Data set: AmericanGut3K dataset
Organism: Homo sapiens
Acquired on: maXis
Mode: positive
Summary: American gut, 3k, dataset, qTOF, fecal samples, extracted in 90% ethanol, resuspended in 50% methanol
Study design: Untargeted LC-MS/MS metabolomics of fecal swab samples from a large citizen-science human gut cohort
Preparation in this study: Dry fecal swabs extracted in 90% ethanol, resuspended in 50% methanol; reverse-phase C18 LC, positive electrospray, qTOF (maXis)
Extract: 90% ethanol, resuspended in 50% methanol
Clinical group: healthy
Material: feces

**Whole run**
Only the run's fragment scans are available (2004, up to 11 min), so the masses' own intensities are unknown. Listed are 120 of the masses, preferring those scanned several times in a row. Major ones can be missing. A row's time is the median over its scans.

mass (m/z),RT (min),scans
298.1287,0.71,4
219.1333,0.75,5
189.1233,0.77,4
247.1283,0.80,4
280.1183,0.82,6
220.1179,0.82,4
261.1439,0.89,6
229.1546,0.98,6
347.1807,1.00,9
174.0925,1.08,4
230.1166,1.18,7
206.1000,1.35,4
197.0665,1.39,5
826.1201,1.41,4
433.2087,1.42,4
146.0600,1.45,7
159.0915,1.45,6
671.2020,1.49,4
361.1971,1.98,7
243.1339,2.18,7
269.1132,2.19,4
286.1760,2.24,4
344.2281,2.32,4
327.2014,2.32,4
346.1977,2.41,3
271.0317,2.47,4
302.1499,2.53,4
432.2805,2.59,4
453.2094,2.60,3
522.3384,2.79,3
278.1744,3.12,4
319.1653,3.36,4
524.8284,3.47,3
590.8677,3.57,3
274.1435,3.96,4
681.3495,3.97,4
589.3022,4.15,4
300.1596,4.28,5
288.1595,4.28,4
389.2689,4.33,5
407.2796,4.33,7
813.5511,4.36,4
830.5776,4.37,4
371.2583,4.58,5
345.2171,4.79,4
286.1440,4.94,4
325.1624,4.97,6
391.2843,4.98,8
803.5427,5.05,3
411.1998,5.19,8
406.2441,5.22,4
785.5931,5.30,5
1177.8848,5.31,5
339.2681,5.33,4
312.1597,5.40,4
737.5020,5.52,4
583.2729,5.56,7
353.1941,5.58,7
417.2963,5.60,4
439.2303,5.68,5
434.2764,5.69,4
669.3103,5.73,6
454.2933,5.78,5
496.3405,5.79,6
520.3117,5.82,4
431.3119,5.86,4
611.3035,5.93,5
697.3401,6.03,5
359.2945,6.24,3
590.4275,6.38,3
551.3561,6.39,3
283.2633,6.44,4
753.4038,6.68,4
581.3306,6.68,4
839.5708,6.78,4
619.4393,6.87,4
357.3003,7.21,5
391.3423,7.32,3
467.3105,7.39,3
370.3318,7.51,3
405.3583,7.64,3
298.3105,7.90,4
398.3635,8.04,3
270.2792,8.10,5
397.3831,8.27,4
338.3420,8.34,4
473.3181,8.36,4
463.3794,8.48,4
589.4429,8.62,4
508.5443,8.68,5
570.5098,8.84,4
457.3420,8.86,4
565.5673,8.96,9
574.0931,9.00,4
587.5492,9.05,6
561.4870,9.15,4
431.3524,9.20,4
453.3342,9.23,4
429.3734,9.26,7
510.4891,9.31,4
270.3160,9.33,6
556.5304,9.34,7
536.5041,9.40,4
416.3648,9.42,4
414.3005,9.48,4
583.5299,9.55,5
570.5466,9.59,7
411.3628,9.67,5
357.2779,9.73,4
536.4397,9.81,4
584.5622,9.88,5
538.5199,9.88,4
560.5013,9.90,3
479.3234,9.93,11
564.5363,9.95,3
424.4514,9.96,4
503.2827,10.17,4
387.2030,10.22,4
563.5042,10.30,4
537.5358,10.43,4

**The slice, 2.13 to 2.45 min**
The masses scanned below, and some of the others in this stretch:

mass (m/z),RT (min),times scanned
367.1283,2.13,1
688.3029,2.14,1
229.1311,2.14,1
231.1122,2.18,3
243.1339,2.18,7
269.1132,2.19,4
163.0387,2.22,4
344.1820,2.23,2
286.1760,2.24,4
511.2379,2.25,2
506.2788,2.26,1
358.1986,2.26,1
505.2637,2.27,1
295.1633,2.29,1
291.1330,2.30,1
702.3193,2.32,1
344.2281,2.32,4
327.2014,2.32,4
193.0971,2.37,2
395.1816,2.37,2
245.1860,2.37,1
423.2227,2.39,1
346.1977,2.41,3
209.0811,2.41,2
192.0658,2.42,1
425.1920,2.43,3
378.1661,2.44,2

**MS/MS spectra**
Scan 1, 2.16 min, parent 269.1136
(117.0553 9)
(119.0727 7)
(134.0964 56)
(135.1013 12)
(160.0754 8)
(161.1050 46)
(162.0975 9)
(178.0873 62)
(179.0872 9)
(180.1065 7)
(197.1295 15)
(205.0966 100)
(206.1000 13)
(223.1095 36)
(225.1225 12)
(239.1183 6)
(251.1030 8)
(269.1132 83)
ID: Ion formula C12H17N2O5+; adduct and structure open. A better scan would help confirm this.

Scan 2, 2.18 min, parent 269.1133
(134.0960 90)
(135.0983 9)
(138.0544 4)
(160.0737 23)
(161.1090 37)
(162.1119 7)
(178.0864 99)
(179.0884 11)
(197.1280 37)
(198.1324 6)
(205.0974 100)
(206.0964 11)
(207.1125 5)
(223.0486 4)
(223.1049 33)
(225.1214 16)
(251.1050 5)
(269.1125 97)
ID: Ion formula probably C12H17N2O5+. A better scan would help confirm this.
Peak formulas, by exact mass: 269.1125 C12H17N2O5+ precursor; 207.1125 C11H15N2O2+ (CH2O3 lost); 205.0974 C11H13N2O2+ (CH2O2 + H2O lost); 197.1280 C10H17N2O2+ (C2O3 lost); 178.0864 C10H12NO2+ (C2H5NO3 lost); 138.0544 C7H8NO2+; 134.0960 C9H12N+

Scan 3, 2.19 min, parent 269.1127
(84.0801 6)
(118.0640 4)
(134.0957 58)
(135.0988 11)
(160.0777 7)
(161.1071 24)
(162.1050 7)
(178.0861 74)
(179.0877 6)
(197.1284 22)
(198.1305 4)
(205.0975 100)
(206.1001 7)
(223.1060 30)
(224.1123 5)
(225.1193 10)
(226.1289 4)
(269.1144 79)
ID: Precursor loses CH2O2 to 223.1060. Low-mass fragments fit 161.1071 C10H13N2+, 134.0957 C9H12N+, 84.0801 C5H10N+.

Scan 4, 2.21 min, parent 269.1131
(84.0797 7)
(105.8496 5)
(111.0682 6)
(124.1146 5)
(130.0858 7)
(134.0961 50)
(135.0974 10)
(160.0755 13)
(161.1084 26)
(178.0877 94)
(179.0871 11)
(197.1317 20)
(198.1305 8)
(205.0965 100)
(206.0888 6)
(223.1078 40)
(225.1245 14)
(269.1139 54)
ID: Ion C12H17N2O5+, likely [M+H]+ of C12H16N2O5; structure open. A better scan would help confirm this.
Peak formulas, by exact mass: 269.1139 C12H17N2O5+ precursor; 223.1078 C11H15N2O3+ (CH2O2 lost); 205.0965 C11H13N2O2+ (CH2O2 + H2O lost); 160.0755 C10H10NO+; 134.0961 C9H12N+; 130.0858 C6H12NO2+; 84.0797 C5H10N+

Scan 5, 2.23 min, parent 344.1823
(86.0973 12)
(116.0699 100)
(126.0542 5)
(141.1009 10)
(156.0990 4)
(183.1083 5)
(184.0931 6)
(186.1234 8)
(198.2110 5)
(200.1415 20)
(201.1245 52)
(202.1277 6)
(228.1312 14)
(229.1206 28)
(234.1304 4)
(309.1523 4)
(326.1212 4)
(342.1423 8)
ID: Ion formula probably C15H26N3O6+. Likely class: Carboxylic acids and derivatives.
Possible structures for C15H25N3O6 [M+H]+ (probability): Asp-Ile-Pro, CCC(C)C(NC(=O)C(N)CC(=O)O)C(=O)N1CCCC1C(=O)O: 0.19; Asp-Leu-Pro, CC(C)CC(NC(=O)C(N)CC(=O)O)C(=O)N1CCCC1C(=O)O: 0.10; Glu-Val-Pro, CC(C)C(NC(=O)C(N)CCC(=O)O)C(=O)N1CCCC1C(=O)O: 0.05; Leu-Asp-Pro, CC(C)CC(N)C(=O)NC(CC(=O)O)C(=O)N1CCCC1C(=O)O: 0.04; none of these: 0.62
Peak formulas, by exact mass: 229.1206 C13H15N3O+•; 201.1245 C12H15N3+•; 186.1234 C8H16N3O2+; 184.0931 C4H14N3O5+; 141.1009 C7H13N2O+; 126.0542 C6H8NO2+; 116.0699 C5H10NO2+

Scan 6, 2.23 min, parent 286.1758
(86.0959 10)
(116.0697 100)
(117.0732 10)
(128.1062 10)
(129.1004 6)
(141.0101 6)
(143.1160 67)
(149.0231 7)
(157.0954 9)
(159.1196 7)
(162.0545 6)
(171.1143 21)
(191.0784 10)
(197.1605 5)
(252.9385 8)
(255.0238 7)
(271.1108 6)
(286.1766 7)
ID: Ion C13H24N3O4+, likely [M+H]+ of C13H23N3O4; structure open. Likely class: Carboxylic acids and derivatives.
Possible structures for C13H23N3O4 [M+H]+ (probability): Gly-Leu-Pro, CC(C)CC(NC(=O)CN)C(=O)N1CCCC1C(=O)O: 0.15; Gly-Ile-Pro, CCC(C)C(NC(=O)CN)C(=O)N1CCCC1C(=O)O: 0.13; CC(C)CC(N)C(=O)NCC(=O)N1CCCC1C(=O)O: 0.09; Ala-Val-Pro, CC(N)C(=O)NC(C(=O)N1CCCC1C(=O)O)C(C)C: 0.09; Val-Ala-Pro, CC(NC(=O)C(N)C(C)C)C(=O)N1CCCC1C(=O)O: 0.06; none of these: 0.48
Peak formulas, by exact mass: 286.1766 C13H24N3O4+ precursor; 149.0231 C8H5O3+; 128.1062 C7H14NO+; 116.0697 C5H10NO2+; 86.0959 C5H12N+

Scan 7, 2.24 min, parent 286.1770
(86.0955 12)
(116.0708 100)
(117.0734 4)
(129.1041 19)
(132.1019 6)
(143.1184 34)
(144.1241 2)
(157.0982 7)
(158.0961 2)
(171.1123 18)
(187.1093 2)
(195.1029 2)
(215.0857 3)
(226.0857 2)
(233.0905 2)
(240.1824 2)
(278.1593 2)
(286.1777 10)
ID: Ion C13H24N3O4+, likely [M+H]+ of C13H23N3O4; structure open. A better scan would help confirm this.
Possible structures for C13H23N3O4 [M+H]+ (probability): Gly-Leu-Pro, CC(C)CC(NC(=O)CN)C(=O)N1CCCC1C(=O)O: 0.12; Gly-Ile-Pro, CCC(C)C(NC(=O)CN)C(=O)N1CCCC1C(=O)O: 0.10; CC(C)CC(N)C(=O)NCC(=O)N1CCCC1C(=O)O: 0.07; Ala-Val-Pro, CC(N)C(=O)NC(C(=O)N1CCCC1C(=O)O)C(C)C: 0.07; Val-Ala-Pro, CC(NC(=O)C(N)C(C)C)C(=O)N1CCCC1C(=O)O: 0.05; none of these: 0.59
Peak formulas, by exact mass: 286.1777 C13H24N3O4+ precursor; 171.1123 C8H15N2O2+; 132.1019 C6H14NO2+; 116.0708 C5H10NO2+; 86.0955 C5H12N+

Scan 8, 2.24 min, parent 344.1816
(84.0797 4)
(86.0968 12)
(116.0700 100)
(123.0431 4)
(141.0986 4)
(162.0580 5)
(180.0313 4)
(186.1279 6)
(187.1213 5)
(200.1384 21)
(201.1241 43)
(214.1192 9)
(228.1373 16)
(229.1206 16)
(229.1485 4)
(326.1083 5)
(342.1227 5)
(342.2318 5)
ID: Ion C15H26N3O6+, likely [M+H]+ of C15H25N3O6; structure open. Likely class: Carboxylic acids and derivatives.
Possible structures for C15H25N3O6 [M+H]+ (probability): Asp-Leu-Pro, CC(C)CC(NC(=O)C(N)CC(=O)O)C(=O)N1CCCC1C(=O)O: 0.15; Asp-Ile-Pro, CCC(C)C(NC(=O)C(N)CC(=O)O)C(=O)N1CCCC1C(=O)O: 0.13; Val-Glu-Pro, CC(C)C(N)C(=O)NC(CCC(=O)O)C(=O)N1CCCC1C(=O)O: 0.06; Glu-Val-Pro, CC(C)C(NC(=O)C(N)CCC(=O)O)C(=O)N1CCCC1C(=O)O: 0.06; Leu-Asp-Pro, CC(C)CC(N)C(=O)NC(CC(=O)O)C(=O)N1CCCC1C(=O)O: 0.05; none of these: 0.55
Peak formulas, by exact mass: 229.1206 C13H15N3O+•; 200.1384 C9H18N3O2+; 186.1279 C13H16N+; 123.0431 C7H7O2+; 116.0700 C5H10NO2+; 86.0968 C5H12N+; 84.0797 C5H10N+

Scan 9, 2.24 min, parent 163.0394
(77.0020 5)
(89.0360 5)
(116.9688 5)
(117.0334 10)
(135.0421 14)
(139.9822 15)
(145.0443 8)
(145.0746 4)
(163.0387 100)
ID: Ion formula probably C9H7O3+.

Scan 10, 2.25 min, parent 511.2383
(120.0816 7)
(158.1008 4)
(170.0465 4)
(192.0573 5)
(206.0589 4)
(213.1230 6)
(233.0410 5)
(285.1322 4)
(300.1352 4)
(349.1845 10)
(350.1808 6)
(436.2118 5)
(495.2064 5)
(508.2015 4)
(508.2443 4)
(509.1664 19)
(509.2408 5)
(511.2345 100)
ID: Precursor loses C6H10O5 to 349.1845.

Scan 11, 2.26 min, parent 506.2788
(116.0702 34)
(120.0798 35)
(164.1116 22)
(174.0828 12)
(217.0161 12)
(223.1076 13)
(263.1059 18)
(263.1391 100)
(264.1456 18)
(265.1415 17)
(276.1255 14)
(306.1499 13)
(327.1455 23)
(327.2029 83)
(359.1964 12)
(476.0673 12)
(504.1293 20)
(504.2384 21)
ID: Ion formula probably C20H44NO13+. A better scan would help confirm this.

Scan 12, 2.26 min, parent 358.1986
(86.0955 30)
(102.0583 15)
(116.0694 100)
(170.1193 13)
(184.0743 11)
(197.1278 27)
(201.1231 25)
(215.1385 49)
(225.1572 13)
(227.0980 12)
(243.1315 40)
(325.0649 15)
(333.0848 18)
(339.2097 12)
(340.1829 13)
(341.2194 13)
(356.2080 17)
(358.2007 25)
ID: Ion formula probably C16H28N3O6+. A better scan would help confirm this.
Possible structures for C16H27N3O6 [M+H]+ (probability): Ile-Glu-Pro, CCC(C)C(N)C(=O)NC(CCC(=O)O)C(=O)N1CCCC1C(=O)O: 0.09; Glu-Ile-Pro, CCC(C)C(NC(=O)C(N)CCC(=O)O)C(=O)N1CCCC1C(=O)O: 0.07; Glu-Leu-Pro, CC(C)CC(NC(=O)C(N)CCC(=O)O)C(=O)N1CCCC1C(=O)O: 0.04; Leu-Glu-Pro, CC(C)CC(N)C(=O)NC(CCC(=O)O)C(=O)N1CCCC1C(=O)O: 0.03; none of these: 0.77
Peak formulas, by exact mass: 215.1385 C10H19N2O3+; 201.1231 C9H17N2O3+; 197.1278 C10H17N2O2+; 116.0694 C5H10NO2+; 86.0955 C5H12N+

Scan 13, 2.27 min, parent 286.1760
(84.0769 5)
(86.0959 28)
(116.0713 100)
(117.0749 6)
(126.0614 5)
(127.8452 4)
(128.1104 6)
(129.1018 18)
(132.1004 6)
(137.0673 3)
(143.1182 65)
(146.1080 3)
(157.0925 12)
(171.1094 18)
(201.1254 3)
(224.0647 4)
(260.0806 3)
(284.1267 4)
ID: Ion formula C13H24N3O4+; adduct and structure open. A better scan would help confirm this.

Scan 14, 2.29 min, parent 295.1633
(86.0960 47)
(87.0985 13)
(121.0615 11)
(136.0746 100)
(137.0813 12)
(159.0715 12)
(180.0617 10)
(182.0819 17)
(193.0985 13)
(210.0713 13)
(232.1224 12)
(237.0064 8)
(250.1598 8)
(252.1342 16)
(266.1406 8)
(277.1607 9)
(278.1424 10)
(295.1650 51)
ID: Low-mass fragments fit 86.0960 C5H12N+. Often a marker: 86.0960 (leucine or isoleucine immonium); isomers are possible.

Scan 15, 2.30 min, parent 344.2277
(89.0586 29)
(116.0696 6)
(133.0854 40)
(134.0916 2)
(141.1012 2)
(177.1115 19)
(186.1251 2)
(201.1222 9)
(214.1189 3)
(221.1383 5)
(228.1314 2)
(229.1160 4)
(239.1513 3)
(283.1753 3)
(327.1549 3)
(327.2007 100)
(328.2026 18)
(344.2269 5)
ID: Best structure, with high confidence: heptaethylene glycol, OCCOCCOCCOCCOCCOCCOCCO (C14H30O8, [M+NH4]+). Likely class: Organooxygen compounds.
Possible structures for C14H30O8 [M+NH4]+ (probability): heptaethylene glycol, OCCOCCOCCOCCOCCOCCOCCO: 0.95; none of these: 0.05
Peak formulas, by exact mass: 344.2269 C14H34NO8+ precursor; 327.2007 C14H31O8+ (NH3 lost); 177.1115 C8H17O4+ (*CCOCCOCCOCCO); 133.0854 C6H13O3+ (*CCOCCOCCO); 89.0586 C4H9O2+ (*CCOCCO)

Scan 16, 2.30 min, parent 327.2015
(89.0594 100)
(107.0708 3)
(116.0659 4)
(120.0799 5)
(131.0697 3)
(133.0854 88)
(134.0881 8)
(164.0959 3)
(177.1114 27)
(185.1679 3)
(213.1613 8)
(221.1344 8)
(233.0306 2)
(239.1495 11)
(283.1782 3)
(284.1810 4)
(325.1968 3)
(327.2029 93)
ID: Comes out with scan 15, and the two masses fit one molecule, C14H30O8, as [M+NH4]+ there and [M+H]+ here. Without that clue: Formula candidates: C14H31O8+ 0.36. Low-mass fragments fit 133.0854 C6H13O3+, 89.0594 C4H9O2+. Often a marker: 133.0854 (polyethylene glycol unit), 89.0594 (polyethylene glycol unit); isomers are possible.

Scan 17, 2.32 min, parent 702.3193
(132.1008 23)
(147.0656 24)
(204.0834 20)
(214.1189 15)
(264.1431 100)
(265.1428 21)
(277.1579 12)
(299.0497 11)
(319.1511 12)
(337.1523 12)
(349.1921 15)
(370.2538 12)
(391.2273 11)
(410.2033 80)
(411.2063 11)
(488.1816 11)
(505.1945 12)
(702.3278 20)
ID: C37H42F2N7O5+ fits the precursor's mass; [M+H]+ of C37H41F2N7O5. Structure not assigned.
Peak formulas, by exact mass: 410.2033 C24H26F2N3O+; 132.1008 C6H14NO2+

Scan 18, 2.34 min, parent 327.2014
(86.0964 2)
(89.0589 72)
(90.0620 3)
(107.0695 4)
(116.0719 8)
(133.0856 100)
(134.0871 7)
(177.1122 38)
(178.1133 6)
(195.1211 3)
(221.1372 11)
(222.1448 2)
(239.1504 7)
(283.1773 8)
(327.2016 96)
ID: Elutes with scan 15, and together they fit one molecule, C14H30O8, as [M+NH4]+ there and [M+H]+ here. Best structure, with high confidence: heptaethylene glycol, OCCOCCOCCOCCOCCOCCOCCO (C14H30O8, [M+H]+). Likely class: Organooxygen compounds.
Possible structures for C14H30O8 [M+H]+ (probability): heptaethylene glycol, OCCOCCOCCOCCOCCOCCOCCO: 0.96; none of these: 0.04
Peak formulas, by exact mass: 327.2016 C14H31O8+ precursor; 221.1372 C10H21O5+ (*CCOCCOCCOCCOCCO); 177.1122 C8H17O4+ (*CCOCCOCCOCCO); 133.0856 C6H13O3+ (*CCOCCOCCO); 89.0589 C4H9O2+ (*CCOCCO)

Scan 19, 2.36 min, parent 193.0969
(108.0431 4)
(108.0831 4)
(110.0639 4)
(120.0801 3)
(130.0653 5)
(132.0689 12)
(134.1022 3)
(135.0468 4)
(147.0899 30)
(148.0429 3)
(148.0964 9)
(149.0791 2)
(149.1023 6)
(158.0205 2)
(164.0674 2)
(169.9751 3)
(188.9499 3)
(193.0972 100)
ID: Ion formula probably C10H13N2O2+.

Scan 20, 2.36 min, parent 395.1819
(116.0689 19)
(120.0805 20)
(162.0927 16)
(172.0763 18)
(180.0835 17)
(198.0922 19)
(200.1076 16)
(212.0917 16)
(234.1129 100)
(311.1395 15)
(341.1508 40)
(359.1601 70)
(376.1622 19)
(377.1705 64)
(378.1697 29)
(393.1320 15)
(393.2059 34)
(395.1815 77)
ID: Precursor loses H2O to 377.1705, 2 H2O to 359.1601. Low-mass fragments fit 120.0805 C8H10N+. Often a marker: 120.0805 (phenylalanine immonium); isomers are possible.

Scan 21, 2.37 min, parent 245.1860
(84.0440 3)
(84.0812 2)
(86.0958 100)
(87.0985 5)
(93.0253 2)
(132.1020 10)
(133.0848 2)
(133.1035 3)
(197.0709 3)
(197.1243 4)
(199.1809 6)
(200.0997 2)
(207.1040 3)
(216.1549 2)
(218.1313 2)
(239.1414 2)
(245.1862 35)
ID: Ion C12H25N2O3+, likely [M+H]+ of C12H24N2O3; structure open. Likely class: Carboxylic acids and derivatives. A better scan would help confirm this.
Possible structures for C12H24N2O3 [M+H]+ (probability): Leucylleucine, CC(C)CC(N)C(=O)NC(CC(C)C)C(=O)O: 0.24; H-Leu-Ile-OH, CCC(C)C(NC(=O)C(N)CC(C)C)C(=O)O: 0.07; H-Ile-Leu-OH, CCC(C)C(N)C(=O)NC(CC(C)C)C(=O)O: 0.05; none of these: 0.64
Peak formulas, by exact mass: 245.1862 C12H25N2O3+ precursor; 132.1020 C6H14NO2+; 86.0958 C5H12N+

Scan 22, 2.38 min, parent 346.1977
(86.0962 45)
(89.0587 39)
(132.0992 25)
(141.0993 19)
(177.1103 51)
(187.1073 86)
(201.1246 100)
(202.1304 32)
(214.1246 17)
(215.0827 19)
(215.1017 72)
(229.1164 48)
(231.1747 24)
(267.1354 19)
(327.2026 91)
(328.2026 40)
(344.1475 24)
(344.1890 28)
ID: Ion formula probably C15H28N3O6+. A better scan would help confirm this.

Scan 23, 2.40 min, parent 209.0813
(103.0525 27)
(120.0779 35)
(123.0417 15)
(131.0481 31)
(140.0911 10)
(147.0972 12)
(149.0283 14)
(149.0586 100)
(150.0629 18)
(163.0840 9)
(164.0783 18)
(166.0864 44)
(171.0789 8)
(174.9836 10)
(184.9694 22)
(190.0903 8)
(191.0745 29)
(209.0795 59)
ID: Ion formula probably C11H13O4+.

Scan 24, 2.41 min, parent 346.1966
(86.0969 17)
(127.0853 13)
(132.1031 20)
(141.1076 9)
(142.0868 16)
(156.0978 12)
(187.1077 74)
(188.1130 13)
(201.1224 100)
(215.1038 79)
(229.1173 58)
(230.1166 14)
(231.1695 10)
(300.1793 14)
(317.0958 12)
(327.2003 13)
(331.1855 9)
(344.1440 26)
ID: Ion formula probably C15H28N3O6+.
Possible structures for C15H27N3O6 [M+H]+ (probability): Leu-Asp-Val, CC(C)CC(N)C(=O)NC(CC(=O)O)C(=O)NC(C(=O)O)C(C)C: 0.22; Ile-Asp-Val, CCC(C)C(N)C(=O)NC(CC(=O)O)C(=O)NC(C(=O)O)C(C)C: 0.09; Val-Asp-Leu, CC(C)CC(NC(=O)C(CC(=O)O)NC(=O)C(N)C(C)C)C(=O)O: 0.08; Asp-Val-Leu, CC(C)CC(NC(=O)C(NC(=O)C(N)CC(=O)O)C(C)C)C(=O)O: 0.05; Val-Asp-Ile, CCC(C)C(NC(=O)C(CC(=O)O)NC(=O)C(N)C(C)C)C(=O)O: 0.05; none of these: 0.51
Peak formulas, by exact mass: 231.1695 C11H23N2O3+; 230.1166 C14H16NO2+; 229.1173 C10H17N2O4+; 215.1038 C12H13N3O+•; 201.1224 C9H17N2O3+; 187.1077 C8H15N2O3+; 142.0868 C7H12NO2+; 127.0853 C6H11N2O+; 86.0969 C5H12N+

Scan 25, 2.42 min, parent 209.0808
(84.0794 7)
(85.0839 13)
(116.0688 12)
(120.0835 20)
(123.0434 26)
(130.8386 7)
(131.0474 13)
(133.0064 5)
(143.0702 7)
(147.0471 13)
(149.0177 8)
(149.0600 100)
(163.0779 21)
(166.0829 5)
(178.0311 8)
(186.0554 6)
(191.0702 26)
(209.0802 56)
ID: Ion formula C11H13O4+; adduct and structure open. A better scan would help confirm this.
Possible structures (probability): 5-(3,4-Dihydroxybenzyl)-4,5-dihydrofuran-2(3H)-one, O=C1CCC(Cc2ccc(O)c(O)c2)O1 as [M+H]+: 0.29; 4-Hydroxy-(3',4'-dihydroxyphenyl)-valeric acid, O=C(O)CCC(O)Cc1ccc(O)c(O)c1 as [M+H-H2O]+: 0.10; none of these: 0.61
Peak formulas, by exact mass: 209.0802 C11H13O4+ precursor; 191.0702 C11H11O3+ (H2O lost); 149.0600 C9H9O2+ (C2H4O2 lost); 143.0702 C7H11O3+ (C4H2O lost); 123.0434 C7H7O2+ (C4H6O2 lost)

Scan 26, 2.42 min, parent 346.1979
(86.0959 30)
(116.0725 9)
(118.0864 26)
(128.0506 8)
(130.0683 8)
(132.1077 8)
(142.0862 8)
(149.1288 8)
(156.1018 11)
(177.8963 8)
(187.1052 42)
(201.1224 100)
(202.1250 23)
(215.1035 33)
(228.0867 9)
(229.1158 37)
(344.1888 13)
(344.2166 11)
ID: Ion formula probably C15H28N3O6+. A better scan would help confirm this.
Possible structures for C15H27N3O6 [M+H]+ (probability): Leu-Asp-Val, CC(C)CC(N)C(=O)NC(CC(=O)O)C(=O)NC(C(=O)O)C(C)C: 0.16; Ile-Asp-Val, CCC(C)C(N)C(=O)NC(CC(=O)O)C(=O)NC(C(=O)O)C(C)C: 0.06; Val-Asp-Leu, CC(C)CC(NC(=O)C(CC(=O)O)NC(=O)C(N)C(C)C)C(=O)O: 0.06; Asp-Val-Leu, CC(C)CC(NC(=O)C(NC(=O)C(N)CC(=O)O)C(C)C)C(=O)O: 0.04; Val-Asp-Ile, CCC(C)C(NC(=O)C(CC(=O)O)NC(=O)C(N)C(C)C)C(=O)O: 0.04; none of these: 0.64
Peak formulas, by exact mass: 228.0867 C10H14NO5+; 201.1224 C9H17N2O3+; 156.1018 C8H14NO2+; 149.1288 C6H17N2O2+; 142.0862 C7H12NO2+; 118.0864 C5H12NO2+; 86.0959 C5H12N+

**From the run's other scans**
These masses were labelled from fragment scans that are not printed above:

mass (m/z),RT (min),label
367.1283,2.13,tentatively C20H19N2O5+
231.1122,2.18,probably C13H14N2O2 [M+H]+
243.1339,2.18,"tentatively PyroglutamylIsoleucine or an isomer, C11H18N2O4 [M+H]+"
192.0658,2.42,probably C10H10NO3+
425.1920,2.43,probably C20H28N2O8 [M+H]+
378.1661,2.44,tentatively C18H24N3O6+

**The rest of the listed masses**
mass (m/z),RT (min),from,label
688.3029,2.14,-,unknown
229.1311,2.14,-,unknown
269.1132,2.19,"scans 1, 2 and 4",probably C12H16N2O5 [M+H]+
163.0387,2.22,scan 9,tentatively C9H7O3+
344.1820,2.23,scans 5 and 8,probably C15H25N3O6 [M+H]+
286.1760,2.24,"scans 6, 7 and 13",probably C13H23N3O4 [M+H]+
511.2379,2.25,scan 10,unknown
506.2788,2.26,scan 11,tentatively C20H44NO13+
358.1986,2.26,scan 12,tentatively C16H28N3O6+
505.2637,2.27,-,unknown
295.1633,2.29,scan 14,unknown
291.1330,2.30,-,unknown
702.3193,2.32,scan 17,probably C37H41F2N7O5 [M+H]+
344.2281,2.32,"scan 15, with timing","probably [M+NH4]+ of the molecule that gives 327.2014 (heptaethylene glycol), usually a lab contaminant"
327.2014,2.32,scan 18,"heptaethylene glycol, C14H30O8 [M+H]+, usually a lab contaminant"
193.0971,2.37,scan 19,tentatively C10H13N2O2+
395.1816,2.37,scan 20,unknown
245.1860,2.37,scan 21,probably C12H24N2O3 [M+H]+
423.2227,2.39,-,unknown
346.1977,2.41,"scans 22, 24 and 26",tentatively C15H28N3O6+
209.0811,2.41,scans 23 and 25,tentatively C11H13O4+

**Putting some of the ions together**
- At 2.32 min, 2 masses probably come from one molecule, heptaethylene glycol (C14H30O8), usually a lab contaminant: 327.2014 [M+H]+ and 344.2281 [M+NH4]+.